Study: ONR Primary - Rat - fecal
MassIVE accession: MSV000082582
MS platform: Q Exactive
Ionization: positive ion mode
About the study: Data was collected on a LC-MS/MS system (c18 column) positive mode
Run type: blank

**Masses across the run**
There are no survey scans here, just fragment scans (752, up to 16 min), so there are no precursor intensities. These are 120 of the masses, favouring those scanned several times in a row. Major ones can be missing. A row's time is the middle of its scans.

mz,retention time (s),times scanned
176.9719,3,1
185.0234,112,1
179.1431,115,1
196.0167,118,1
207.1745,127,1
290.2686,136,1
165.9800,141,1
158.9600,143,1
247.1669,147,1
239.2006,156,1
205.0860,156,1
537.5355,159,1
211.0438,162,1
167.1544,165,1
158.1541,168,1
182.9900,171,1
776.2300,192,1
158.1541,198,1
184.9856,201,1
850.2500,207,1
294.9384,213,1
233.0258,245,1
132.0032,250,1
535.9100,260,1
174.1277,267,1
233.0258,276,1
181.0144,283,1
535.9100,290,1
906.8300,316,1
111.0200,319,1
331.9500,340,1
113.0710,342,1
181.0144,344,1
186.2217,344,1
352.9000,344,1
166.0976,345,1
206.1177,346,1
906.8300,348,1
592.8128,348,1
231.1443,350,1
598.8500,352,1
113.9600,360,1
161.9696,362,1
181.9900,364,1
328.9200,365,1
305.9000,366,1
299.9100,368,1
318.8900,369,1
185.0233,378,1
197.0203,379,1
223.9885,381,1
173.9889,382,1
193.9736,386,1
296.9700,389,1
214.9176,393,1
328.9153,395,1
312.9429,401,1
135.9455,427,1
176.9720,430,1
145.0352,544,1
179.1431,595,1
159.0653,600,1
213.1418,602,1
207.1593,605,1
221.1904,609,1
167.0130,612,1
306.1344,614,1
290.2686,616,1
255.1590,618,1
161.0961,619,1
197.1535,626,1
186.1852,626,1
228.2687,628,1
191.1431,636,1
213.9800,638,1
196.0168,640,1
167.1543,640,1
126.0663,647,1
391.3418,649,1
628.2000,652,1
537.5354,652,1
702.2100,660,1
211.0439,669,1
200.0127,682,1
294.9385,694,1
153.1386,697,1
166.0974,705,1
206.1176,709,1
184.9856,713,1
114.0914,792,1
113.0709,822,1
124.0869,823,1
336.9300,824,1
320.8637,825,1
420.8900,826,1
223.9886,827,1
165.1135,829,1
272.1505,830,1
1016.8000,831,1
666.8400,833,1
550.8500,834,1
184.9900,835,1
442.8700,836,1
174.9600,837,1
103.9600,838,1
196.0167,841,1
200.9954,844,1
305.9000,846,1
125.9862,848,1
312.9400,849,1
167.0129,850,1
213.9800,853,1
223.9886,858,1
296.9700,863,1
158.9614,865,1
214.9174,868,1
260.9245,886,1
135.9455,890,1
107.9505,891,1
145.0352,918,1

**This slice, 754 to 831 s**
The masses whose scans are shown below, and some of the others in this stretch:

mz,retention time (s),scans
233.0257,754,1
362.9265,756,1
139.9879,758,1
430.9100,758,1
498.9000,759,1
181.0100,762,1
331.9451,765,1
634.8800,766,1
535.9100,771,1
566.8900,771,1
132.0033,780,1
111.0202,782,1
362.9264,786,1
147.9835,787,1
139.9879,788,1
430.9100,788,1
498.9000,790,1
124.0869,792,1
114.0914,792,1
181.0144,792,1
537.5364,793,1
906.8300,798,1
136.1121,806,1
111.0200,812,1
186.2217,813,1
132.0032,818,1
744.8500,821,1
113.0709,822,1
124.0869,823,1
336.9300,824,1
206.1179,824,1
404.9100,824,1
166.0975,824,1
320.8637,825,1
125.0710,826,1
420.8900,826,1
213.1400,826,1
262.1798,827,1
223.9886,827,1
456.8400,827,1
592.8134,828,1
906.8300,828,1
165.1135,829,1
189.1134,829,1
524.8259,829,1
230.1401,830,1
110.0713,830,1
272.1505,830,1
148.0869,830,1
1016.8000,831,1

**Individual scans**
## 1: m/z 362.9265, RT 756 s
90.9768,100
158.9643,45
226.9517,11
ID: Reads as salt cluster ion. (p = 0.94)

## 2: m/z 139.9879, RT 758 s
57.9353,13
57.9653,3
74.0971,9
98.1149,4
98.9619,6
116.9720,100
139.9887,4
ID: Reads as inorganic or metal-containing ion. This scan alone may not settle the call. (p = 0.78)

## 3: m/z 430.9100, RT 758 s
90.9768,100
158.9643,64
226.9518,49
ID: Reads as salt cluster ion. (p = 0.80)

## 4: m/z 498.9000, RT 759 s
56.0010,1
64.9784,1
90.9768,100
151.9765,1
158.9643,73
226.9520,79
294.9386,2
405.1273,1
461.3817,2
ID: Reads as salt cluster ion. (p = 0.96)

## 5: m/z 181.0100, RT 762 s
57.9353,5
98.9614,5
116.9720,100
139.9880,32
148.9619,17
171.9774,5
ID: Reads as inorganic or metal-containing ion. (p = 0.80)

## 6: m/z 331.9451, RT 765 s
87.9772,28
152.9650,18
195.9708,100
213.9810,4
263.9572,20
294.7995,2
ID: Reads as inorganic or metal-containing ion. (p = 0.80)

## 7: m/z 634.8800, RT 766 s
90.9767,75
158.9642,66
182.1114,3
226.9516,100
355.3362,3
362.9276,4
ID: Reads as salt cluster ion. (p = 0.80)

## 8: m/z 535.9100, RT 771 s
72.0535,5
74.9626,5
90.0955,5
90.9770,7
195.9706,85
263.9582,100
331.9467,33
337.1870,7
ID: Reads as inorganic or metal-containing ion. (p = 0.80)

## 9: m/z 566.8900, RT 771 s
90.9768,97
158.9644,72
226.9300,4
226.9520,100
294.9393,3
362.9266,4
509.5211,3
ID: Reads as salt cluster ion. (p = 0.80)

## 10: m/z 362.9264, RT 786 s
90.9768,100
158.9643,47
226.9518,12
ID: Reads as salt cluster ion. (p = 0.94)

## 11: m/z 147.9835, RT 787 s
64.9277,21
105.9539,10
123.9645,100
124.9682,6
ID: Reads as inorganic or metal-containing ion. (p = 0.80)

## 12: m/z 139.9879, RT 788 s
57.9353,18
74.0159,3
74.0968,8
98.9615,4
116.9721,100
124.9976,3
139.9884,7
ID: Reads as inorganic or metal-containing ion. This scan alone may not settle the call. (p = 0.78)

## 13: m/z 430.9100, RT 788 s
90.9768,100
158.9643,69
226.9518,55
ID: Reads as salt cluster ion. (p = 0.80)

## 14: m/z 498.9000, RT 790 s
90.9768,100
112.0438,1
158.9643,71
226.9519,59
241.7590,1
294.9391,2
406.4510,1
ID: Reads as salt cluster ion. (p = 0.96)

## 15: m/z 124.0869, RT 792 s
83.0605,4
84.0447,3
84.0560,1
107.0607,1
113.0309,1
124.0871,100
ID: Ion formula C6H10N3+; adduct and structure open. (p = 1.00).
Peak formulas, by exact mass:
  83.0605 = C4H7N2+
  84.0560 = C3H6N3+
  107.0607 = C6H7N2+
  124.0871 = C6H10N3+ precursor

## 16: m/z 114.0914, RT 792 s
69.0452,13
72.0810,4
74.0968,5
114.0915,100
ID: C6H12NO+; most likely C6H11NO as [M+H]+. No structure assigned.

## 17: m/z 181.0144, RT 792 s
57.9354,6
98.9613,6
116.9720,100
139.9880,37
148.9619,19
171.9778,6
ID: Reads as inorganic or metal-containing ion. (p = 0.80)

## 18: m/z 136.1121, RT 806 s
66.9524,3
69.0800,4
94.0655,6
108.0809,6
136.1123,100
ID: Ion formula C9H14N+; adduct and structure open. (p = 1.00).
Peak formulas, by exact mass:
  94.0655 = C6H8N+
  108.0809 = C7H10N+
  136.1123 = C9H14N+ precursor

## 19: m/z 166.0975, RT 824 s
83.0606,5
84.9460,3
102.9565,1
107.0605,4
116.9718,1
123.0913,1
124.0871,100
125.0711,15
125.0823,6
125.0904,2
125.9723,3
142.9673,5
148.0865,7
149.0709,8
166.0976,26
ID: C8H12N3O+; most likely C8H11N3O as [M+H]+. No structure assigned. (p = 0.87).
Structure candidates for C8H11N3O [M+H]+, most likely first:
  N-(2,5-dimethylpyrimidin-4-yl)acetamide, CC(=O)Nc1nc(C)ncc1C (in silico): 9%
  CC(=O)Nc1cnc(C)nc1C (in silico): 4%
  CC(=O)Nc1nc(C)cnc1C (in silico): 4%
  something else: 83%
Peak formulas, by exact mass:
  83.0606 = C4H7N2+
  124.0871 = C6H10N3+
  125.0711 = C6H9N2O+
  148.0865 = C8H10N3+
  149.0709 = C8H9N2O+
  166.0976 = C8H12N3O+ precursor

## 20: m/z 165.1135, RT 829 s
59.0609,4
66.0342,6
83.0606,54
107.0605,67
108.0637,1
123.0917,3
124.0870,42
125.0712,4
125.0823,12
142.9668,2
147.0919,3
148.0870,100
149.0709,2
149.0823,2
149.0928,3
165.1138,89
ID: Ion formula C8H13N4+; adduct and structure open. (p = 1.00).
Peak formulas, by exact mass:
  59.0609 = C2H7N2+
  66.0342 = C4H4N+
  83.0606 = C4H7N2+
  107.0605 = C6H7N2+
  124.0870 = C6H10N3+
  125.0823 = C5H9N4+
  148.0870 = C8H10N3+
  165.1138 = C8H13N4+ precursor

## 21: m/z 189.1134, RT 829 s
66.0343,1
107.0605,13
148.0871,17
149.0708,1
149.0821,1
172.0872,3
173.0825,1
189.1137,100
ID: Ion formula C10H13N4+; adduct and structure open. May be an in-source fragment. (p = 0.99).
Peak formulas, by exact mass:
  66.0343 = C4H4N+
  107.0605 = C6H7N2+
  148.0871 = C8H10N3+
  149.0821 = C7H9N4+
  172.0872 = C10H10N3+
  173.0825 = C9H9N4+
  189.1137 = C10H13N4+ precursor

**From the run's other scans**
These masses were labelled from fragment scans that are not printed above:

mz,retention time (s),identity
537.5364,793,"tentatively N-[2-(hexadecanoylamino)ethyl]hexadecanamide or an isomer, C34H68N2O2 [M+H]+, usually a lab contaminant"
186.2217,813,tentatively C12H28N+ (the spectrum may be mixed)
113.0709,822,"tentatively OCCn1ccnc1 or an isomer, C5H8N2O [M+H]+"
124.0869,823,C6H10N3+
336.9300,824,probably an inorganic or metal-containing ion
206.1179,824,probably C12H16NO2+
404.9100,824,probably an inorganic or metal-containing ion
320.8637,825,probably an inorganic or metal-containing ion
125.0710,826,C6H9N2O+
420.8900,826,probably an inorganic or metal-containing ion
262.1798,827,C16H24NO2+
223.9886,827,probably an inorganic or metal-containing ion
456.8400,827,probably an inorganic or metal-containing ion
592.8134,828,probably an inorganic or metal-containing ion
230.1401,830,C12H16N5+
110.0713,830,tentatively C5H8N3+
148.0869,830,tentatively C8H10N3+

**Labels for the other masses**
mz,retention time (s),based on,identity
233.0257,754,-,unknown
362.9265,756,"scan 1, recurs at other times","probably a salt cluster ion (perhaps background, or a peak's tail)"
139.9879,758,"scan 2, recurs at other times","probably an inorganic or metal-containing ion (perhaps background, or a peak's tail)"
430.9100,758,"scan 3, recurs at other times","probably a salt cluster ion (perhaps background, or a peak's tail)"
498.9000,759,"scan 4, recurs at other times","probably a salt cluster ion (perhaps background, or a peak's tail)"
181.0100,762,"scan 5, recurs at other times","probably an inorganic or metal-containing ion (perhaps background, or a peak's tail)"
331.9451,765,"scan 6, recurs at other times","probably an inorganic or metal-containing ion (perhaps background, or a peak's tail)"
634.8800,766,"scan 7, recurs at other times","probably a salt cluster ion (perhaps background, or a peak's tail)"
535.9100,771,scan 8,probably an inorganic or metal-containing ion
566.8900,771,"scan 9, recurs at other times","probably a salt cluster ion (perhaps background, or a peak's tail)"
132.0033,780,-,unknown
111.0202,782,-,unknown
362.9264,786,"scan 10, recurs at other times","probably a salt cluster ion (perhaps background, or a peak's tail)"
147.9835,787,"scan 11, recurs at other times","probably an inorganic or metal-containing ion (perhaps background, or a peak's tail)"
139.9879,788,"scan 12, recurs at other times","probably an inorganic or metal-containing ion (perhaps background, or a peak's tail)"
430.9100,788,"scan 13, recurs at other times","probably a salt cluster ion (perhaps background, or a peak's tail)"
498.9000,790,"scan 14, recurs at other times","probably a salt cluster ion (perhaps background, or a peak's tail)"
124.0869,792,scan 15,C6H10N3+
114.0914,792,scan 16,probably C6H11NO [M+H]+
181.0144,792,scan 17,probably an inorganic or metal-containing ion
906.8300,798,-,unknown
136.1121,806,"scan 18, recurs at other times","C9H14N+ (perhaps background, or a peak's tail)"
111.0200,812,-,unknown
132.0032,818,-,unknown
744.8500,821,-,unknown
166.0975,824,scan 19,probably C8H11N3O [M+H]+
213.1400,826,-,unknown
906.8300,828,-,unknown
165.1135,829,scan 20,C8H13N4+
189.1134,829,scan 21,C10H13N4+
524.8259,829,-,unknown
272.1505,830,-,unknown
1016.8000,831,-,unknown